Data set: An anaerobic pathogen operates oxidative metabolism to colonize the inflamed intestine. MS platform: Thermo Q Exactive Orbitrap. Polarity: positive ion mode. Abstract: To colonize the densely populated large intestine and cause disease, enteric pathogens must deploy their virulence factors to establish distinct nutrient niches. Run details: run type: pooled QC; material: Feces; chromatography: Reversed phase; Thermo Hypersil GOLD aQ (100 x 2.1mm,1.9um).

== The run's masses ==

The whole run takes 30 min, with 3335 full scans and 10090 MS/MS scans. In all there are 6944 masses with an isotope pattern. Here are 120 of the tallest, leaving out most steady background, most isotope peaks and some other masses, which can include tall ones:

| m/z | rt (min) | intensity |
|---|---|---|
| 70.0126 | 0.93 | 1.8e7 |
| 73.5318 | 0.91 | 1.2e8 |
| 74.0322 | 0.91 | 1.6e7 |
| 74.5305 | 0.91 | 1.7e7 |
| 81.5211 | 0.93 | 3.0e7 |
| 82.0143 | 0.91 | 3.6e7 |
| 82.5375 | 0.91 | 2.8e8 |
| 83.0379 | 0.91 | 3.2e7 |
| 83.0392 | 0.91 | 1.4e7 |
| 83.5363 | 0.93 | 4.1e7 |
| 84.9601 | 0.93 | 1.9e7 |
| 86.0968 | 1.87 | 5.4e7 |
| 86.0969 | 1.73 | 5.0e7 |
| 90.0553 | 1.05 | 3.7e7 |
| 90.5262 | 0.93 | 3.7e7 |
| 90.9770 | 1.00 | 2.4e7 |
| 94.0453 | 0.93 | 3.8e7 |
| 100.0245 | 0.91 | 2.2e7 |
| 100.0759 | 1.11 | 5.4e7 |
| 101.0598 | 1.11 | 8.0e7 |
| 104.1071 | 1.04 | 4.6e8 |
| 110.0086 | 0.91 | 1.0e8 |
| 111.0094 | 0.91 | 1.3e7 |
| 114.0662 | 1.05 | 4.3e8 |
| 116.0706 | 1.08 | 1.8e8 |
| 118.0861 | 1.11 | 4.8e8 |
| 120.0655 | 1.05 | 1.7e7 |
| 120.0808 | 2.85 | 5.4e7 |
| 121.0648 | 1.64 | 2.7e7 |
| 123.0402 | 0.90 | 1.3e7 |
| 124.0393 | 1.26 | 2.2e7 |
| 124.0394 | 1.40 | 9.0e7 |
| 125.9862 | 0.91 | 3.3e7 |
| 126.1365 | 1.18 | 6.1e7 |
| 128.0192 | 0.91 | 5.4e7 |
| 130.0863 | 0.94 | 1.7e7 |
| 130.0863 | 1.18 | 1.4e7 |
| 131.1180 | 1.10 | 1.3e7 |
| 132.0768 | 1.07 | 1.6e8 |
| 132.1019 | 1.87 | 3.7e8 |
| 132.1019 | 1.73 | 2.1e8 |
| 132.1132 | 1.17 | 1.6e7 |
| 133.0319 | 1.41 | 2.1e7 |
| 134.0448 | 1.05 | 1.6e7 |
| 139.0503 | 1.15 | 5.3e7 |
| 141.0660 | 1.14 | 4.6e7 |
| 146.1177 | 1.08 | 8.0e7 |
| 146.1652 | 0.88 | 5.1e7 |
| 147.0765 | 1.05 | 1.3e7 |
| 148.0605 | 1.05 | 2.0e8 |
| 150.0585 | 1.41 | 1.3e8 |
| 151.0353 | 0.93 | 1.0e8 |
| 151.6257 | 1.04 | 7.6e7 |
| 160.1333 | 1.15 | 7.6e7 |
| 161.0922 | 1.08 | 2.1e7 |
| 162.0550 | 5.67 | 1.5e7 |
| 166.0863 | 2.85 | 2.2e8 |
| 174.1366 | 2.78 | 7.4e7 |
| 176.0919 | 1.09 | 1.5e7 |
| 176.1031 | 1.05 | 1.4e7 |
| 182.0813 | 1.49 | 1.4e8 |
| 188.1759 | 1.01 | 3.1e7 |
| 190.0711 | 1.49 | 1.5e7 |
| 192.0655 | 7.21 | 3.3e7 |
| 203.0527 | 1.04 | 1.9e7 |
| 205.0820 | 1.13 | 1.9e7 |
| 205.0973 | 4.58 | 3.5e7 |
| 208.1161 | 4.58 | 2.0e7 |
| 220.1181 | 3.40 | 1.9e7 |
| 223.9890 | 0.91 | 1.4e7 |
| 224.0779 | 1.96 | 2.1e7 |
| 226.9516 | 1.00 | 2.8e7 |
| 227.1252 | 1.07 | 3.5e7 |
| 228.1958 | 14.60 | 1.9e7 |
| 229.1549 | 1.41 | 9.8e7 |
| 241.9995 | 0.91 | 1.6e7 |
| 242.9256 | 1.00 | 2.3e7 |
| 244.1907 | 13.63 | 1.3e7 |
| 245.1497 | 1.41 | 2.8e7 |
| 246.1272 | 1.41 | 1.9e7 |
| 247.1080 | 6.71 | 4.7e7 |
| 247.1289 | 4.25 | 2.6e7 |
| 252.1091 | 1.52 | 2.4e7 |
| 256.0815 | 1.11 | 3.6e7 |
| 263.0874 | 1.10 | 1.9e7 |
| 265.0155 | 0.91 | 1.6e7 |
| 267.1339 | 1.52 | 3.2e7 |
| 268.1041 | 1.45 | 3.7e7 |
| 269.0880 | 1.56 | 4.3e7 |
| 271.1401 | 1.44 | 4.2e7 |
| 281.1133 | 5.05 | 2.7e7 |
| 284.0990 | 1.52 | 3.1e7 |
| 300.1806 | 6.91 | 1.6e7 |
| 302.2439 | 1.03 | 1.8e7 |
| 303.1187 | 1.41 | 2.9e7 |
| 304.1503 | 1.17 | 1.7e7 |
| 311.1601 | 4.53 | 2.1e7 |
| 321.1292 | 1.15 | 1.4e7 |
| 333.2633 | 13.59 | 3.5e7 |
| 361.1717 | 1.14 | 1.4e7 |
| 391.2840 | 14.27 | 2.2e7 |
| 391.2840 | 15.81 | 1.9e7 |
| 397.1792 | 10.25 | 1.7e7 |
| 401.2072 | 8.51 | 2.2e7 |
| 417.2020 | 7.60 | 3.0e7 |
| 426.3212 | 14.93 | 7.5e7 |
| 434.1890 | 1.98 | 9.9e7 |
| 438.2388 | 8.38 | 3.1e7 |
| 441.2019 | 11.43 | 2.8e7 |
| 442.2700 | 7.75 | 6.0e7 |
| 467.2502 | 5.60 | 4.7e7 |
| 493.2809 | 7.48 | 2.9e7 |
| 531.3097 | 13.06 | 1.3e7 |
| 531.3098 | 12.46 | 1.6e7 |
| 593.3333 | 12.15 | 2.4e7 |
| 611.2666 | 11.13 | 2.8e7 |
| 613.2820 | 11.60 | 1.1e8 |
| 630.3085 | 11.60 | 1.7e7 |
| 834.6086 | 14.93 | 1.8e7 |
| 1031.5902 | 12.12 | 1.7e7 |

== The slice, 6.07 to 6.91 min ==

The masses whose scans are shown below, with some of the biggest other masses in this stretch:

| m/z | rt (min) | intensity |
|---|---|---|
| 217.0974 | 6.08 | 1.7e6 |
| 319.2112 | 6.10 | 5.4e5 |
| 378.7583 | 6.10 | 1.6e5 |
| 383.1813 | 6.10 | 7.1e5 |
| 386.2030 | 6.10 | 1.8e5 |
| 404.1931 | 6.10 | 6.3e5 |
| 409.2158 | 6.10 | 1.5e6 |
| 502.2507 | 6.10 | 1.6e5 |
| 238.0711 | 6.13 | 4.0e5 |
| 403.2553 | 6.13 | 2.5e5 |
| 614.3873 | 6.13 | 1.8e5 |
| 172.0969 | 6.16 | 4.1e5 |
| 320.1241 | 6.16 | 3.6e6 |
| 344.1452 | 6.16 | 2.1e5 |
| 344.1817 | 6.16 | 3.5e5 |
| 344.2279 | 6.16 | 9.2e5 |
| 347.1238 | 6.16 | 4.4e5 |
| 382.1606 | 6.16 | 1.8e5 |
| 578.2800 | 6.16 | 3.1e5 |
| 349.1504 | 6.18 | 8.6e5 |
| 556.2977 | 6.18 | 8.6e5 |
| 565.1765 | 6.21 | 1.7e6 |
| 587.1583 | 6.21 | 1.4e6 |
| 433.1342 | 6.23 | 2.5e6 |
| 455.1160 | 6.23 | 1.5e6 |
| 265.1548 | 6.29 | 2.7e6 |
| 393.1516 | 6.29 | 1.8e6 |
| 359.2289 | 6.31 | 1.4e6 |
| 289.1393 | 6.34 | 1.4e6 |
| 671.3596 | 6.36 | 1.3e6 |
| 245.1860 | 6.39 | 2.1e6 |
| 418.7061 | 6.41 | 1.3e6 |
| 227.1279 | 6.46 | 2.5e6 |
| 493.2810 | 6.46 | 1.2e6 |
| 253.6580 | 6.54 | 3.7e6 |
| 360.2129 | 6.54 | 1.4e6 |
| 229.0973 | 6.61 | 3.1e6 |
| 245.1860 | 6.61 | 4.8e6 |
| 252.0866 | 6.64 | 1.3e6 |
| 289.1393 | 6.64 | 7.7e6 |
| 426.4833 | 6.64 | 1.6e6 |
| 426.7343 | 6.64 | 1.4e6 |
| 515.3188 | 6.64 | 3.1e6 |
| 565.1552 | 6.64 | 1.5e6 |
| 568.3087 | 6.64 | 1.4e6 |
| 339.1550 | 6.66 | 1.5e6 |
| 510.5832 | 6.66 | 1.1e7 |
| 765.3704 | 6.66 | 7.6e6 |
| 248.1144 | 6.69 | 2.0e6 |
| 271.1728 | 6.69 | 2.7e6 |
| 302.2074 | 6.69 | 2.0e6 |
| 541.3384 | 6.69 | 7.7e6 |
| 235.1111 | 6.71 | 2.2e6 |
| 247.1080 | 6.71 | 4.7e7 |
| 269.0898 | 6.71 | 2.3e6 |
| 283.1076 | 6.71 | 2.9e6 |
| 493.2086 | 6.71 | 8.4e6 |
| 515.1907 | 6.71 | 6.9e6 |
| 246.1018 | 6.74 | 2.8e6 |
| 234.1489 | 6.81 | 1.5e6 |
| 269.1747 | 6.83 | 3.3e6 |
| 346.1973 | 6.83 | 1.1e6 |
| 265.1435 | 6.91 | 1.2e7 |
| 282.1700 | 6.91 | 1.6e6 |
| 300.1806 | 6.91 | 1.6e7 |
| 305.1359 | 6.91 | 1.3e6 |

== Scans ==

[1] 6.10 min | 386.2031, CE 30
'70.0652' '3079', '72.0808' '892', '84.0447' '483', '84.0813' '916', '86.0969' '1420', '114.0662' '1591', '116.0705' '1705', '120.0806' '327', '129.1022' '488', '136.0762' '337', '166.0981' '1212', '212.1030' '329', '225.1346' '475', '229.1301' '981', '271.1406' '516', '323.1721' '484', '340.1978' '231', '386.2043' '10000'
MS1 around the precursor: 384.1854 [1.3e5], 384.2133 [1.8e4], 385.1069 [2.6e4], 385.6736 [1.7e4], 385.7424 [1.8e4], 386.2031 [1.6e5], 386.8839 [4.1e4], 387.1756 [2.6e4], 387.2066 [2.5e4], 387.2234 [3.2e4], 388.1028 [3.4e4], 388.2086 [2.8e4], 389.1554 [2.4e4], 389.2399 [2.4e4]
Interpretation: Tentative composition C16H28N5O6+. The call may need more than this one scan.
Peaks: 70.0652 C4H8N+ | 72.0808 C4H10N+ | 84.0447 C4H6NO+ | 84.0813 C5H10N+ | 86.0969 C5H12N+ | 114.0662 C4H8N3O+ | 116.0705 C5H10NO2+ | 120.0806 C8H10N+ | 129.1022 C6H13N2O+ | 136.0762 C8H10NO+ | 166.0981 C8H12N3O+ | 212.1030 C9H14N3O3+ | 225.1346 C10H17N4O2+ | 229.1301 C9H17N4O3+ | 271.1406 C11H19N4O4+ | 323.1721 C15H23N4O4+ | 340.1978 C15H26N5O4+ | 386.2043 C16H28N5O6+ precursor
Ranked candidates for C16H27N5O6 [M+H]+: CC(N)C(=O)NC(C)C(=O)NCC(=O)N1CCCC1C(=O)NC(C)C(=O)O (in silico) (11%) | something else (89%)

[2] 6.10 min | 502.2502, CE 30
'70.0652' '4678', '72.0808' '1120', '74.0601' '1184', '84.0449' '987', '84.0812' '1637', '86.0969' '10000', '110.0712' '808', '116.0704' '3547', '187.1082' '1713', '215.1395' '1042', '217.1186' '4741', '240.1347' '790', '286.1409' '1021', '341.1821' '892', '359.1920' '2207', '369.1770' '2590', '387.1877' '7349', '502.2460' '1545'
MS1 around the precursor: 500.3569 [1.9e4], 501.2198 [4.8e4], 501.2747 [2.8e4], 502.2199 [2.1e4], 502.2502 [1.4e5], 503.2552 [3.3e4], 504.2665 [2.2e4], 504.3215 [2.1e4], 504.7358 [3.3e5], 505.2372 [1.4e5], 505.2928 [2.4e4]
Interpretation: C21H36N5O9+; most likely C21H35N5O9 as [M+H]+. No structure assigned.
Peaks: 70.0652 C4H8N+ | 72.0808 C4H10N+ | 74.0601 C3H8NO+ | 84.0449 C4H6NO+ | 84.0812 C5H10N+ | 86.0969 C5H12N+ | 110.0712 C5H8N3+ | 116.0704 C5H10NO2+ | 187.1082 C8H15N2O3+ | 215.1395 C10H19N2O3+ | 217.1186 C9H17N2O4+ | 240.1347 C11H18N3O3+ | 286.1409 C12H20N3O5+ | 359.1920 C15H27N4O6+ | 369.1770 C16H25N4O6+ | 387.1877 C16H27N4O7+ | 502.2460 C21H36N5O9+ precursor

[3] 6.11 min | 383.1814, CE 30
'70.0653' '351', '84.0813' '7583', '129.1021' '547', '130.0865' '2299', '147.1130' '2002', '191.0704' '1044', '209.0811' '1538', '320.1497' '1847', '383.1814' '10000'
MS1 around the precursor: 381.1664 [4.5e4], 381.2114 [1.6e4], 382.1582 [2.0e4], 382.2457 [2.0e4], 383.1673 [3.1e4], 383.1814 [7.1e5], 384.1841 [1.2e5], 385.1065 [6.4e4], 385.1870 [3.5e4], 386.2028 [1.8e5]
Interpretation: C18H27N2O7+; most likely C18H26N2O7 as [M+H]+. No structure assigned.
Peaks: 70.0653 C4H8N+ | 84.0813 C5H10N+ | 129.1021 C6H13N2O+ | 130.0865 C6H12NO2+ | 147.1130 C6H15N2O2+ | 191.0704 C11H11O3+ | 209.0811 C11H13O4+ | 320.1497 C17H22NO5+ | 383.1814 C18H27N2O7+ precursor

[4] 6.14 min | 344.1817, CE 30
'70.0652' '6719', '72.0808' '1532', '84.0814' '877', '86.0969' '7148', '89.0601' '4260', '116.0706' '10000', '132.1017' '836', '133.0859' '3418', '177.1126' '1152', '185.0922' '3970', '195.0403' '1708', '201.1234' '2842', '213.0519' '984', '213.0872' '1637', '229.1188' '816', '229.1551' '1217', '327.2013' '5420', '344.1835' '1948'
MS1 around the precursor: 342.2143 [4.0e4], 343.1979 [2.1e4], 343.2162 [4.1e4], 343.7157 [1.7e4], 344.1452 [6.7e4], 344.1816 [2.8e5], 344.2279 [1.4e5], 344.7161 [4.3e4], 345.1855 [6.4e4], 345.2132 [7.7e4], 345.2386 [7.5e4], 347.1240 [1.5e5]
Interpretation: C15H26N3O6+; most likely C15H25N3O6 as [M+H]+. No structure assigned.
Peaks: 70.0652 C4H8N+ | 72.0808 C4H10N+ | 84.0814 C5H10N+ | 86.0969 C5H12N+ | 89.0601 C4H9O2+ | 116.0706 C5H10NO2+ | 132.1017 C6H14NO2+ | 133.0859 C6H13O3+ | 177.1126 C8H17O4+ | 185.0922 C8H13N2O3+ | 201.1234 C9H17N2O3+ | 213.0872 C9H13N2O4+ | 229.1188 C10H17N2O4+ | 229.1551 C11H21N2O3+ | 344.1835 C15H26N3O6+ precursor

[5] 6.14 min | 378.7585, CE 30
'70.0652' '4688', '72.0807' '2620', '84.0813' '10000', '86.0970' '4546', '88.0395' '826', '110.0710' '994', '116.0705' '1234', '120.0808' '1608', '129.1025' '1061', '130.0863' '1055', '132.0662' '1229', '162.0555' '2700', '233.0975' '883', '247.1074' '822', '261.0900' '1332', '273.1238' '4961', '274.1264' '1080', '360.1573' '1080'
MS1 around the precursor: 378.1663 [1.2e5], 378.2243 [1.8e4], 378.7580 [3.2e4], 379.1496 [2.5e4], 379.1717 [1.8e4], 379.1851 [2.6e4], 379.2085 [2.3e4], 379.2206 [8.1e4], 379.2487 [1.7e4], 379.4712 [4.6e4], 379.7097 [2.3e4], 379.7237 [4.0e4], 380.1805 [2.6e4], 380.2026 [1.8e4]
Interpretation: Fragments with one fitting formula: 132.0662 C5H10NO3+, 130.0863 C6H12NO2+, 129.1025 C6H13N2O+, 120.0808 C8H10N+, 116.0705 C5H10NO2+, 110.0710 C5H8N3+, 88.0395 C3H6NO2+, 86.0970 C5H12N+, 84.0813 C5H10N+, 72.0807 C4H10N+, 70.0652 C4H8N+. Often a marker: 120.0808 (phenylalanine immonium), 86.0970 (leucine or isoleucine immonium), 84.0813 (lysine or pipecolate immonium); isomers are possible. Formula: undetermined. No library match. The spectrum may be mixed.

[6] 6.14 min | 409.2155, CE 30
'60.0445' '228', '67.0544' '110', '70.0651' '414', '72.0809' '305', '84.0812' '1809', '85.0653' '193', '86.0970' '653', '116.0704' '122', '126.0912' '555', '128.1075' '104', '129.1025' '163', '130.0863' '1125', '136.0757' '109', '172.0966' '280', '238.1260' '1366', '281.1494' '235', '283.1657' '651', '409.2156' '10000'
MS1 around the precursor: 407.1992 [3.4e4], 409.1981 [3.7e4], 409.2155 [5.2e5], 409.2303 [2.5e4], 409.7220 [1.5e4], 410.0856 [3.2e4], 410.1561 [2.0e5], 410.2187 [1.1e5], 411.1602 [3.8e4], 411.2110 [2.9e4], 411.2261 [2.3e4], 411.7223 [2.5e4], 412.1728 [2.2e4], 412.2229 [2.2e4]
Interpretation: Formula candidates: C21H33N2O4S+, score 0.85. Top candidate: [M+H]+ of C21H32N2O4S. If C21H33N2O4S+: fragments: 283.1657 C14H23N2O4+, 281.1494 C14H21N2O4+, 238.1260 C13H20NOS+, 172.0966 C8H14NO3+, 136.0757 C8H10NO+, 130.0863 C6H12NO2+, 129.1025 C6H13N2O+, 128.1075 C7H14NO+, 126.0912 C7H12NO+, 116.0704 C5H10NO2+, 86.0970 C5H12N+, 85.0653 C5H9O+, 84.0812 C5H10N+, 72.0809 C4H10N+, 70.0651 C4H8N+, 67.0544 C5H7+, 60.0445 C2H6NO+. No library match.

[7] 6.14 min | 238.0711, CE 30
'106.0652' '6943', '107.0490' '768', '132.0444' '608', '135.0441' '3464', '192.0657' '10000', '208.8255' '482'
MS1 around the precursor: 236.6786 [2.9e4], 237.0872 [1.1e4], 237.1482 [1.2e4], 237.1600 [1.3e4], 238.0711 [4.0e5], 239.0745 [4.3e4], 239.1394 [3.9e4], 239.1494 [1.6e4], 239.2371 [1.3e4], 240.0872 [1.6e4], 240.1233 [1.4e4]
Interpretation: [M+H]+ of C11H11NO5, probably 3-[[carboxy(phenyl)methyl]amino]-3-oxopropanoic acid, O=C(O)CC(=O)NC(C(=O)O)c1ccccc1.
Peaks: 106.0652 C7H8N+ | 107.0490 C7H7O+ | 132.0444 C8H6NO+ | 135.0441 C8H7O2+ (*C(C(=O)O)c1ccccc1) | 192.0657 C10H10NO3+
Ranked candidates for C11H11NO5 [M+H]+: 3-[[carboxy(phenyl)methyl]amino]-3-oxopropanoic acid, O=C(O)CC(=O)NC(C(=O)O)c1ccccc1 (73%) | something else (27%)

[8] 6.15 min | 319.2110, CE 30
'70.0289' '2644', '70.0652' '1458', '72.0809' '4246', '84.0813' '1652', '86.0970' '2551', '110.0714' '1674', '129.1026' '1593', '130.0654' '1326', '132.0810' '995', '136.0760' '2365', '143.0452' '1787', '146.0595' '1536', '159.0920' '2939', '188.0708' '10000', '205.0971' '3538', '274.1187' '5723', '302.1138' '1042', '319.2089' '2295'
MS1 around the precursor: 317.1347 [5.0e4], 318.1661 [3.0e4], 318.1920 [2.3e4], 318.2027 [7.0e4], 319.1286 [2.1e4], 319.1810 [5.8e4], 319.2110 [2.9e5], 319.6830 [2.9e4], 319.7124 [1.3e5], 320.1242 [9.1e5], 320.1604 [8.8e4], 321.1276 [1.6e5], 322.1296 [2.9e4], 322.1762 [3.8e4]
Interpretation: Fragments with one fitting formula: 136.0760 C8H10NO+, 129.1026 C6H13N2O+, 110.0714 C5H8N3+, 86.0970 C5H12N+, 84.0813 C5H10N+, 72.0809 C4H10N+, 70.0652 C4H8N+, 70.0289 C3H4NO+. Often a marker: 136.0760 (tyrosine immonium), 110.0714 (histidine immonium), 86.0970 (leucine or isoleucine immonium); isomers are possible. Formula: undetermined. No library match.

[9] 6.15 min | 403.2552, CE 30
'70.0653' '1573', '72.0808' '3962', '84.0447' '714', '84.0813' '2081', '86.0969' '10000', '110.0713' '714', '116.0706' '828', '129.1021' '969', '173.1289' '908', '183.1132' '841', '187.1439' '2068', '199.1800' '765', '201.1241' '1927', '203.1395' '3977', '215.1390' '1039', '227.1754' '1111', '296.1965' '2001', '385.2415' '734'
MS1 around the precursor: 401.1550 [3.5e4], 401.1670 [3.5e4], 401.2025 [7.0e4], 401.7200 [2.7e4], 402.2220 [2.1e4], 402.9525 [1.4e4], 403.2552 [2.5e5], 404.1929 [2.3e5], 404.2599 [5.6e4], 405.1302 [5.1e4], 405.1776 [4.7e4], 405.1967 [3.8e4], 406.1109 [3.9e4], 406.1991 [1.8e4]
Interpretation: C18H35N4O6+; most likely C18H34N4O6 as [M+H]+. No structure assigned. Likely class: Polypeptides.
Peaks: 70.0653 C4H8N+ | 72.0808 C4H10N+ | 84.0447 C4H6NO+ | 84.0813 C5H10N+ | 86.0969 C5H12N+ | 110.0713 C5H8N3+ | 116.0706 C5H10NO2+ | 129.1021 C6H13N2O+ | 173.1289 C8H17N2O2+ | 183.1132 C9H15N2O2+ | 187.1439 C9H19N2O2+ | 199.1800 C11H23N2O+ | 201.1241 C9H17N2O3+ | 203.1395 C9H19N2O3+ | 215.1390 C10H19N2O3+ | 227.1754 C12H23N2O2+ | 296.1965 C15H26N3O3+

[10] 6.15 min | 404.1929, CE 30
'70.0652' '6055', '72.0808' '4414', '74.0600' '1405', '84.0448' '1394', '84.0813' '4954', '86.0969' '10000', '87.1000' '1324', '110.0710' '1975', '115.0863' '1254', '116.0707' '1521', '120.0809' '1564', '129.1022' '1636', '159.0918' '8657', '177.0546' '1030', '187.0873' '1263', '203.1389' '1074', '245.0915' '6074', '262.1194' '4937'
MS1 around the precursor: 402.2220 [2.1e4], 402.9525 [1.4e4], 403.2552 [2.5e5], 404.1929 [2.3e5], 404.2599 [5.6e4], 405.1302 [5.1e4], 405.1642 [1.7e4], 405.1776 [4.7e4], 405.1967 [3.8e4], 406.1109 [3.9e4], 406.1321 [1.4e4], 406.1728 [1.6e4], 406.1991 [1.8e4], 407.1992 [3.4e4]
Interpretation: C19H26N5O5+; most likely C19H25N5O5 as [M+H]+. No structure assigned. This scan alone may not settle the call.
Peaks: 70.0652 C4H8N+ | 72.0808 C4H10N+ | 74.0600 C3H8NO+ | 84.0448 C4H6NO+ | 84.0813 C5H10N+ | 86.0969 C5H12N+ | 110.0710 C5H8N3+ | 115.0863 C5H11N2O+ | 116.0707 C5H10NO2+ | 120.0809 C8H10N+ | 129.1022 C6H13N2O+ | 159.0918 C10H11N2+ | 177.0546 C10H9O3+ | 187.0873 C11H11N2O+ | 203.1389 C9H19N2O3+ | 245.0915 C13H13N2O3+ | 262.1194 C13H16N3O3+
Ranked candidates for C19H25N5O5 [M+H]+: CC(N)C(=O)NC(C)C(=O)NC(Cc1c[nH]c2ccccc12)C(=O)NCC(=O)O (in silico) (11%) | something else (89%)

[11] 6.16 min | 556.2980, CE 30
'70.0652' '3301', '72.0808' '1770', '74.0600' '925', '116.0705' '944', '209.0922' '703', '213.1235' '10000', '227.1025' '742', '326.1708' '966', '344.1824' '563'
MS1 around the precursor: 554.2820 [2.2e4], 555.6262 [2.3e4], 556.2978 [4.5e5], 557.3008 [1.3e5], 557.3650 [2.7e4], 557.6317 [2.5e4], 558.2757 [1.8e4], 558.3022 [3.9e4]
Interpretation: C25H42N5O9+; most likely C25H41N5O9 as [M+H]+. No structure assigned.
Peaks: 70.0652 C4H8N+ | 72.0808 C4H10N+ | 74.0600 C3H8NO+ | 116.0705 C5H10NO2+ | 209.0922 C10H13N2O3+ | 213.1235 C10H17N2O3+ | 227.1025 C10H15N2O4+ | 326.1708 C15H24N3O5+ | 344.1824 C15H26N3O6+
Ranked candidates for C25H41N5O9 [M+H]+: CC(=O)NC(C(=O)NC(C(=O)NC(C(=O)N1CCCC1C(=O)N1CCCC1C(=O)O)C(C)C)C(C)O)C(C)O (in silico) (20%) | something else (80%)

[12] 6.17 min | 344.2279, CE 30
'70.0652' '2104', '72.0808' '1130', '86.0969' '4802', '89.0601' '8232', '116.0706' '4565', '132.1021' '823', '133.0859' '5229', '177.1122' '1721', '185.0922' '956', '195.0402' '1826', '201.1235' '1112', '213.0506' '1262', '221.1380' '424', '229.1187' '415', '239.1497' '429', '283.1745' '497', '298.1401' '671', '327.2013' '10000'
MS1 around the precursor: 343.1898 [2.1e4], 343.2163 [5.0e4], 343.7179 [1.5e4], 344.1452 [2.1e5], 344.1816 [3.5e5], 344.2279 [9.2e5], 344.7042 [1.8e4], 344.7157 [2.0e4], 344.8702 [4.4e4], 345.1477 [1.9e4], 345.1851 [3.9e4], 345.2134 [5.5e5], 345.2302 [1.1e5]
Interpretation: The ion is C14H34NO8+. Likely class: Organooxygen compounds.
Peaks: 89.0601 C4H9O2+ | 133.0859 C6H13O3+ | 177.1122 C8H17O4+ | 239.1497 C10H23O6+ | 283.1745 C12H27O7+ | 327.2013 C14H31O8+

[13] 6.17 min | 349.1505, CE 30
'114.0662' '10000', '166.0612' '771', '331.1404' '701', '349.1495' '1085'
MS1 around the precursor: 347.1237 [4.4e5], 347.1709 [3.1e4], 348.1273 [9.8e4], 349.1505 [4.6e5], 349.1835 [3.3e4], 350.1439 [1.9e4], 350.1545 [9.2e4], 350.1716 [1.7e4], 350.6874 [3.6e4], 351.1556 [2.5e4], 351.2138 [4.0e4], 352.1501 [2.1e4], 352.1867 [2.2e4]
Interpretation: Ion C16H21N4O5+; neutral C16H20N4O5, RDBE 9; structure open.
Peaks: 114.0662 C4H8N3O+ | 166.0612 C7H8N3O2+ | 331.1404 C16H19N4O4+ | 349.1495 C16H21N4O5+ precursor

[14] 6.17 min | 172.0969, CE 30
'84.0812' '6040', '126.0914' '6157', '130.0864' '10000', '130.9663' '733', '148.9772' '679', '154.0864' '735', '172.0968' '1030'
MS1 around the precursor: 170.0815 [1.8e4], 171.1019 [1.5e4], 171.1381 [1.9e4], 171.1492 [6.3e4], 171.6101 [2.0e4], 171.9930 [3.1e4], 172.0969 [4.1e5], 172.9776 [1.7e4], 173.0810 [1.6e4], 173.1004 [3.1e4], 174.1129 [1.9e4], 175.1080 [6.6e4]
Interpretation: The ion is C8H14NO3+. Likely class: Carboxylic acids and derivatives.
Peaks: 84.0812 C5H10N+ | 126.0914 C7H12NO+ | 130.0864 C6H12NO2+ | 154.0864 C8H12NO2+ | 172.0968 C8H14NO3+ precursor

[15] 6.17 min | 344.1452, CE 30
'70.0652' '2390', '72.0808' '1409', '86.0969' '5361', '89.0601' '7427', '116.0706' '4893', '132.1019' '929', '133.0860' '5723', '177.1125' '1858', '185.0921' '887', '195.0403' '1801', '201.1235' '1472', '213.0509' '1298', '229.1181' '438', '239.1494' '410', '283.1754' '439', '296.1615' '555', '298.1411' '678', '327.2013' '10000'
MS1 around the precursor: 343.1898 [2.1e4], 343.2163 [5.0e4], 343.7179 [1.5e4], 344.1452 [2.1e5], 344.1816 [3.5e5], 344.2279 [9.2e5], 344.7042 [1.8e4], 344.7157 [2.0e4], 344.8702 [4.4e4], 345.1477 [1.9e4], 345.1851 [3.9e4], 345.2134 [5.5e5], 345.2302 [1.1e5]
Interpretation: Fragments with one fitting formula: 133.0860 C6H13O3+, 132.1019 C6H14NO2+, 116.0706 C5H10NO2+, 89.0601 C4H9O2+, 86.0969 C5H12N+, 72.0808 C4H10N+, 70.0652 C4H8N+. Often a marker: 133.0860 (polyethylene glycol unit), 89.0601 (polyethylene glycol unit), 86.0969 (leucine or isoleucine immonium); isomers are possible. Formula: undetermined. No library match. The spectrum may be mixed.

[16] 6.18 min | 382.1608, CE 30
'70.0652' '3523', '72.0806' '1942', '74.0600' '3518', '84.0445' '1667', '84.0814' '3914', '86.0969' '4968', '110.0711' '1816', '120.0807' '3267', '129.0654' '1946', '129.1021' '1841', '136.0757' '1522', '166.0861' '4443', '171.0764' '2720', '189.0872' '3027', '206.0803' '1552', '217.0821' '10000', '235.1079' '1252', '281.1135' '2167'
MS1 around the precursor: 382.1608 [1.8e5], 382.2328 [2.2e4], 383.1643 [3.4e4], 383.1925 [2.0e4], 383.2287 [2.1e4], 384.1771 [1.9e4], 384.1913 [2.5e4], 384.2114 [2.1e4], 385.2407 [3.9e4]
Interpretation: C17H24N3O7+; most likely C17H23N3O7 as [M+H]+. No structure assigned.
Peaks: 70.0652 C4H8N+ | 72.0806 C4H10N+ | 74.0600 C3H8NO+ | 84.0445 C4H6NO+ | 84.0814 C5H10N+ | 86.0969 C5H12N+ | 110.0711 C5H8N3+ | 120.0807 C8H10N+ | 129.0654 C5H9N2O2+ | 129.1021 C6H13N2O+ | 136.0757 C8H10NO+ | 166.0861 C9H12NO2+ | 171.0764 C7H11N2O3+ | 189.0872 C7H13N2O4+ | 217.0821 C8H13N2O5+ | 235.1079 C12H15N2O3+ | 281.1135 C13H17N2O5+
Ranked candidates for C17H23N3O7 [M+H]+: Asp-Thr-Phe, CC(O)C(NC(=O)C(N)CC(=O)O)C(=O)NC(Cc1ccccc1)C(=O)O (9%) | Ser-Glu-Phe, NC(CO)C(=O)NC(CCC(=O)O)C(=O)NC(Cc1ccccc1)C(=O)O (7%) | Glu-Ser-Phe, NC(CCC(=O)O)C(=O)NC(CO)C(=O)NC(Cc1ccccc1)C(=O)O (4%) | something else (80%)

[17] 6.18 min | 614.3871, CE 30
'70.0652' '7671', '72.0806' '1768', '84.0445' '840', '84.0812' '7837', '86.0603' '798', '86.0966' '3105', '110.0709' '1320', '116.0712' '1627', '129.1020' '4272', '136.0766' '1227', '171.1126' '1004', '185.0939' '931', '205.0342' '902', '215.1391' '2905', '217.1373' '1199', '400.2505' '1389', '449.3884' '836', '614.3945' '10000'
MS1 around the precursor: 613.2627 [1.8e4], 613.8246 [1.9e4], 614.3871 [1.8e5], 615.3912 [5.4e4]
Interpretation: Fragments with one fitting formula: 171.1126 C8H15N2O2+, 129.1020 C6H13N2O+, 116.0712 C5H10NO2+, 110.0709 C5H8N3+, 86.0966 C5H12N+, 86.0603 C4H8NO+, 84.0812 C5H10N+, 84.0445 C4H6NO+, 72.0806 C4H10N+, 70.0652 C4H8N+. Often a marker: 110.0709 (histidine immonium), 86.0966 (leucine or isoleucine immonium), 84.0812 (lysine or pipecolate immonium); isomers are possible. Formula: undetermined. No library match.

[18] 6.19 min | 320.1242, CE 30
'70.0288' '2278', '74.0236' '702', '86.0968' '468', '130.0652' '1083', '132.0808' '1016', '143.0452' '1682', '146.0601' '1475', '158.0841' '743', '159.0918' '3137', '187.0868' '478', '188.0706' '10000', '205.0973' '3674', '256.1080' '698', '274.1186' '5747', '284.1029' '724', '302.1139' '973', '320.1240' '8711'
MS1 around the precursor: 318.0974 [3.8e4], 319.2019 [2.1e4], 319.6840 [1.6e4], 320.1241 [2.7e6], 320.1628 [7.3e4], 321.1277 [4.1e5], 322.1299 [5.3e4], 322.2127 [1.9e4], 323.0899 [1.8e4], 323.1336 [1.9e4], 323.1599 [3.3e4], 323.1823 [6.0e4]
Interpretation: [M+H]+ of C15H17N3O5; a weak lead is NC(CC(=O)NC(Cc1c[nH]c2ccccc12)C(=O)O)C(=O)O or something close to it.
Peaks: 70.0288 C3H4NO+ | 74.0236 C2H4NO2+ | 86.0968 C5H12N+ | 130.0652 C9H8N+ | 132.0808 C9H10N+ | 143.0452 C5H7N2O3+ | 146.0601 C9H8NO+ | 159.0918 C10H11N2+ | 187.0868 C11H11N2O+ | 188.0706 C11H10NO2+ | 205.0973 C11H13N2O2+ | 256.1080 C14H14N3O2+ | 274.1186 C14H16N3O3+ | 284.1029 C15H14N3O3+ | 302.1139 C15H16N3O4+ | 320.1240 C15H18N3O5+ precursor
Ranked candidates for C15H17N3O5 [M+H]+: NC(CC(=O)NC(Cc1c[nH]c2ccccc12)C(=O)O)C(=O)O (40%) | aspartyltryptophan, NC(CC(=O)O)C(=O)NC(Cc1c[nH]c2ccccc12)C(=O)O (21%) | something else (39%)

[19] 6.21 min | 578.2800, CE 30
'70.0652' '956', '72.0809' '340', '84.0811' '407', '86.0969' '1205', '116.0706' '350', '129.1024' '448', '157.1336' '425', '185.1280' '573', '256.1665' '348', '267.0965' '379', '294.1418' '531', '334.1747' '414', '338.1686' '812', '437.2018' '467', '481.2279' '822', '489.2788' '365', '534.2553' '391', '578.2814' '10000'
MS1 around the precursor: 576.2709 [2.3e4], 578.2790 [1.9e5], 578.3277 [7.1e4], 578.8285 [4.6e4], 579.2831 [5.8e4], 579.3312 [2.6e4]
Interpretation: Elutes with scan 11, and together they fit one molecule, C25H41N5O9, as [M+H]+ there and [M+Na]+ here. The ion is then C25H41N5NaO9+.
Peaks: 70.0652 C4H8N+ | 72.0809 C4H10N+ | 84.0811 C5H10N+ | 86.0969 C5H12N+ | 116.0706 C5H10NO2+ | 129.1024 C6H13N2O+ | 157.1336 C8H17N2O+ | 185.1280 C9H17N2O2+ | 267.0965 C10H13N5O4+• | 334.1747 C15H25N3NaO4+ | 338.1686 C14H25N3NaO5+ | 437.2018 C18H30N4NaO7+ | 481.2279 C20H34N4NaO8+ | 578.2814 C25H41N5NaO9+ precursor

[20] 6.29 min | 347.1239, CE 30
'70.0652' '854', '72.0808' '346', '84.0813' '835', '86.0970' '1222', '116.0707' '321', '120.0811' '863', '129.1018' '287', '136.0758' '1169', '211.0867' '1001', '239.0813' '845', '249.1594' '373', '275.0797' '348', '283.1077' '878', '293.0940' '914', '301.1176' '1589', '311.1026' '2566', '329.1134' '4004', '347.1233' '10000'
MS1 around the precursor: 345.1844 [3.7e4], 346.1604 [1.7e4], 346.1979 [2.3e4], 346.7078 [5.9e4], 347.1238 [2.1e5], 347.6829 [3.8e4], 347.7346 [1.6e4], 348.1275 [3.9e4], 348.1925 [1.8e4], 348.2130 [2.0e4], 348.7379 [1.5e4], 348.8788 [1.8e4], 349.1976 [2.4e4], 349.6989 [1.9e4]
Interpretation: Tentative composition C17H19N2O6+.
Peaks: 70.0652 C4H8N+ | 72.0808 C4H10N+ | 84.0813 C5H10N+ | 86.0970 C5H12N+ | 116.0707 C5H10NO2+ | 120.0811 C8H10N+ | 129.1018 C6H13N2O+ | 136.0758 C8H10NO+ | 211.0867 C13H11N2O+ | 239.0813 C14H11N2O2+ | 283.1077 C16H15N2O3+ | 301.1176 C16H17N2O4+ | 311.1026 C17H15N2O4+ | 329.1134 C17H17N2O5+ | 347.1233 C17H19N2O6+ precursor
Ranked candidates for C17H18N2O6 [M+H]+: O=C(O)c1cc2c([nH]c3ccccc32)c(C(O)CC(O)C(O)CO)n1 (in silico) (11%) | something else (89%)

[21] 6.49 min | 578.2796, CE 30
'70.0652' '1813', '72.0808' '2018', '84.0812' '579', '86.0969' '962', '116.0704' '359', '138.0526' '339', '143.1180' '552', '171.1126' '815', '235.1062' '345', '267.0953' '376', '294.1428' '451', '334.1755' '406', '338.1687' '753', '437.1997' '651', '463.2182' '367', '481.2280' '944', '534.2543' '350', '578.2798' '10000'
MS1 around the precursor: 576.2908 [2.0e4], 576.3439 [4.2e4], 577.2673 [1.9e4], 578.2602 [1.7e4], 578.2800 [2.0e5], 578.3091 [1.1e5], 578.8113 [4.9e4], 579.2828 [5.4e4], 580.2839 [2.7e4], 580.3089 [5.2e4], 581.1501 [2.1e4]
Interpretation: This mass peaks at the same time as that of scan 11, and together they fit one molecule, C25H41N5O9, as [M+H]+ there and [M+Na]+ here. That would make the ion C25H41N5NaO9+.
Peaks: 70.0652 C4H8N+ | 72.0808 C4H10N+ | 84.0812 C5H10N+ | 86.0969 C5H12N+ | 116.0704 C5H10NO2+ | 138.0526 C5H9NNaO2+ | 143.1180 C7H15N2O+ | 171.1126 C8H15N2O2+ | 235.1062 C10H16N2NaO3+ | 267.0953 C10H16N2NaO5+ | 294.1428 C12H21N3NaO4+ | 338.1687 C14H25N3NaO5+ | 437.1997 C18H30N4NaO7+ | 578.2798 C25H41N5NaO9+ precursor

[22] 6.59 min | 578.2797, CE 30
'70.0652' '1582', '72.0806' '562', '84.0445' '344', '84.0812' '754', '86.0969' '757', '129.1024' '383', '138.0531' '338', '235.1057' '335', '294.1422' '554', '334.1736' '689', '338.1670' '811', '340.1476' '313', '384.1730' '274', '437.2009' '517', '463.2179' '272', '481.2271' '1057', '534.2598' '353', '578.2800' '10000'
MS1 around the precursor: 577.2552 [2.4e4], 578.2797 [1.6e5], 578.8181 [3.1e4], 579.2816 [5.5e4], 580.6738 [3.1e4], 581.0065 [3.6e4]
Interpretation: This mass peaks at the same time as that of scan 11, and the two masses fit one molecule, C25H41N5O9, as [M+H]+ there and [M+Na]+ here. So this ion is probably C25H41N5NaO9+.
Peaks: 70.0652 C4H8N+ | 72.0806 C4H10N+ | 84.0445 C4H6NO+ | 84.0812 C5H10N+ | 86.0969 C5H12N+ | 129.1024 C6H13N2O+ | 138.0531 C5H9NNaO2+ | 235.1057 C10H16N2NaO3+ | 294.1422 C12H21N3NaO4+ | 334.1736 C15H25N3NaO4+ | 338.1670 C11H24N5O7+ | 437.2009 C18H30N4NaO7+ | 481.2271 C20H34N4NaO8+ | 578.2800 C25H41N5NaO9+ precursor

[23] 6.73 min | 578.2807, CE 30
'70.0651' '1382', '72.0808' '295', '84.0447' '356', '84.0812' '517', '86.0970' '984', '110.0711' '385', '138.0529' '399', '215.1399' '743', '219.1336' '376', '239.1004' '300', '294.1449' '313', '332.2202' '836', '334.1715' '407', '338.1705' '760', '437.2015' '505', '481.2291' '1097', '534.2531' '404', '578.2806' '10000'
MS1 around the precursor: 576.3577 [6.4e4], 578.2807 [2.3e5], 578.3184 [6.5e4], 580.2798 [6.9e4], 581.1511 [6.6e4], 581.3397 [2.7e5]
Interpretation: This mass peaks at the same time as that of scan 11, and the two masses fit one molecule, C25H41N5O9, as [M+H]+ there and [M+Na]+ here. The ion is then C25H41N5NaO9+.
Peaks: 70.0651 C4H8N+ | 72.0808 C4H10N+ | 84.0447 C4H6NO+ | 84.0812 C5H10N+ | 86.0970 C5H12N+ | 110.0711 C5H8N3+ | 138.0529 C5H9NNaO2+ | 219.1336 C9H19N2O4+ | 239.1004 C9H16N2NaO4+ | 294.1449 C14H20N3O4+ | 332.2202 C18H31NNaO3+ | 338.1705 C16H24N3O5+ | 437.2015 C18H30N4NaO7+ | 481.2291 C22H33N4O8+ | 534.2531 C23H37N5NaO8+ | 578.2806 C25H41N5NaO9+ precursor

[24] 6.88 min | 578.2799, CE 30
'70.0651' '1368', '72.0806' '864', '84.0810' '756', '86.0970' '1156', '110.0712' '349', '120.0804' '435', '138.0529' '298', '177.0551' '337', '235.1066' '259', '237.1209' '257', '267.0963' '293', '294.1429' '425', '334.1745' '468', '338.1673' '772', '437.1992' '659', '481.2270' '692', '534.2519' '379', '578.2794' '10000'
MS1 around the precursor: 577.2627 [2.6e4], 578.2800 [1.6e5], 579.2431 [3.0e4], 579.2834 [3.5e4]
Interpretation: This mass peaks at the same time as that of scan 11, and the two masses fit one molecule, C25H41N5O9, as [M+H]+ there and [M+Na]+ here. So this ion is probably C25H41N5NaO9+.
Peaks: 70.0651 C4H8N+ | 72.0806 C4H10N+ | 84.0810 C5H10N+ | 86.0970 C5H12N+ | 110.0712 C5H8N3+ | 120.0804 C8H10N+ | 138.0529 C5H9NNaO2+ | 177.0551 C10H9O3+ | 235.1066 C10H13N5O2+• | 237.1209 C10H18N2NaO3+ | 294.1429 C12H21N3NaO4+ | 334.1745 C15H25N3NaO4+ | 338.1673 C11H24N5O7+ | 481.2270 C20H34N4NaO8+ | 578.2794 C25H41N5NaO9+ precursor

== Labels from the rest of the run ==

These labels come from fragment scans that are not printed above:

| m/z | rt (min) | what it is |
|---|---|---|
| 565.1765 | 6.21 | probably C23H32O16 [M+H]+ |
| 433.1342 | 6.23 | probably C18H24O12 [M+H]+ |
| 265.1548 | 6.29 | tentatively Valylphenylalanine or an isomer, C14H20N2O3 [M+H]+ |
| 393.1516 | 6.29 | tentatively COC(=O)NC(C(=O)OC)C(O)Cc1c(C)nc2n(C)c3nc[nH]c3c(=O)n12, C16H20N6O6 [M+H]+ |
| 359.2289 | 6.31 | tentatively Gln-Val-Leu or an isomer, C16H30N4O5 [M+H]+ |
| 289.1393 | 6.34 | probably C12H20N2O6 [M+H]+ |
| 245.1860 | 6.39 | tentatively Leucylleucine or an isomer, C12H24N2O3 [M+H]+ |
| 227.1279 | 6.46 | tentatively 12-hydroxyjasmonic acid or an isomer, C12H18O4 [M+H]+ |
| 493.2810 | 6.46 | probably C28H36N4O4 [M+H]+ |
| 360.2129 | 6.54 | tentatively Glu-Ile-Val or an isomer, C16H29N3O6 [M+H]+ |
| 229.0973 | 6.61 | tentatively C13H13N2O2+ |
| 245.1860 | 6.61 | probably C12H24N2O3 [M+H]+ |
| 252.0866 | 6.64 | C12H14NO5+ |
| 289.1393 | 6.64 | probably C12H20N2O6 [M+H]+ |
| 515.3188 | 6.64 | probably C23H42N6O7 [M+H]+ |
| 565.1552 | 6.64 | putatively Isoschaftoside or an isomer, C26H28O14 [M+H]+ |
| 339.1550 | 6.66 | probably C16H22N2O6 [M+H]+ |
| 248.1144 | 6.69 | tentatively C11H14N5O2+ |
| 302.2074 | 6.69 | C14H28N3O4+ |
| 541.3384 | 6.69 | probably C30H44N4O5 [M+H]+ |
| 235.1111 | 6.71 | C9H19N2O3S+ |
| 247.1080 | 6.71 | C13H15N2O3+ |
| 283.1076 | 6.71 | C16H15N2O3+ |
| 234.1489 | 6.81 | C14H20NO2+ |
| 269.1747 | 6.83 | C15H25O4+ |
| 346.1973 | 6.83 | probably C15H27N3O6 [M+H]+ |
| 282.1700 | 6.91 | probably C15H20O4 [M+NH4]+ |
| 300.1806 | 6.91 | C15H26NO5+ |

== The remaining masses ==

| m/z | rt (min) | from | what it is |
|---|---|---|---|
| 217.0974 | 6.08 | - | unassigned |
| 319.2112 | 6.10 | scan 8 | unassigned |
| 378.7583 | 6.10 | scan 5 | unassigned |
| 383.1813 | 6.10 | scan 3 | probably C18H26N2O7 [M+H]+ |
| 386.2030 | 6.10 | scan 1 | tentatively C16H28N5O6+ |
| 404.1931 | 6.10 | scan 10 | probably C19H25N5O5 [M+H]+ |
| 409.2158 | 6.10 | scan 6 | unassigned |
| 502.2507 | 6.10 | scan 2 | probably C21H35N5O9 [M+H]+ |
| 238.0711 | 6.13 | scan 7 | likely 3-[[carboxy(phenyl)methyl]amino]-3-oxopropanoic acid, C11H11NO5 [M+H]+ |
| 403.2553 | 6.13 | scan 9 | probably C18H34N4O6 [M+H]+ |
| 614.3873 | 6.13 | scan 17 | unassigned |
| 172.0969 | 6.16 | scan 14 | C8H14NO3+ |
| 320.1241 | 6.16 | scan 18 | tentatively NC(CC(=O)NC(Cc1c[nH]c2ccccc12)C(=O)O)C(=O)O or an isomer, C15H17N3O5 [M+H]+ |
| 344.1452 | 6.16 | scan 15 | unassigned |
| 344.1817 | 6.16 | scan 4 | probably C15H25N3O6 [M+H]+ |
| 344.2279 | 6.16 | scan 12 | C14H34NO8+ |
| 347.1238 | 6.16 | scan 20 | tentatively C17H19N2O6+ |
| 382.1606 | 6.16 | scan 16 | probably C17H23N3O7 [M+H]+ |
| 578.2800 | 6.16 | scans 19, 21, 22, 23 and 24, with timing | probably [M+Na]+ of the molecule that gives 556.2977 (C25H41N5O9) |
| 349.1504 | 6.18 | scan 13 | C16H21N4O5+ |
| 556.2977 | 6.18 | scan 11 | probably C25H41N5O9 [M+H]+ |
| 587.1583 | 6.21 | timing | probably [M+Na]+ of the molecule that gives 565.1765 (C23H32O16) |
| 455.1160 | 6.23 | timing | probably [M+Na]+ of the molecule that gives 433.1342 (C18H24O12) |
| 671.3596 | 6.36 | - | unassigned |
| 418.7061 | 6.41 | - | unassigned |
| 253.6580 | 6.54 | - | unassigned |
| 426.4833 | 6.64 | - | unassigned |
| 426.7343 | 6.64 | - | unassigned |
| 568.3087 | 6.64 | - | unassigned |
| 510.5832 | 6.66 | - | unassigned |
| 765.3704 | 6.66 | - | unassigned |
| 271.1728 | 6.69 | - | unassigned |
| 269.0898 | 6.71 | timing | probably [M+Na]+ of the molecule that gives 247.1080 (C13H14N2O3) |
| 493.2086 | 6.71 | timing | probably [2M+H]+ of the molecule that gives 247.1080 (C13H14N2O3) |
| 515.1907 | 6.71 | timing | probably [2M+Na]+ of the molecule that gives 247.1080 (C13H14N2O3) |
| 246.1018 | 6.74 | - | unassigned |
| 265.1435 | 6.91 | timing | probably [M+H-H2O]+ of the molecule that gives 300.1806 (C15H22O5) |
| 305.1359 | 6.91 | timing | probably [M+Na]+ of the molecule that gives 300.1806 (C15H22O5) |

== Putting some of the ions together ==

- At 6.18 min, 2 masses probably come from one molecule, C25H41N5O9: 556.2977 [M+H]+ and 578.2800 [M+Na]+.
- At 6.21 min, 2 masses probably come from one molecule, C23H32O16: 565.1765 [M+H]+ and 587.1583 [M+Na]+.
- At 6.23 min, 2 masses probably come from one molecule, C18H24O12: 433.1342 [M+H]+ and 455.1160 [M+Na]+.
- At 6.71 min, 4 masses probably come from one molecule, C13H14N2O3: 247.1080 [M+H]+, 269.0898 [M+Na]+, 493.2086 [2M+H]+ and 515.1907 [2M+Na]+.
- At 6.91 min, 3 masses probably come from one molecule, C15H22O5: 300.1806 [M+NH4]+, 305.1359 [M+Na]+ and 265.1435 [M+H-H2O]+.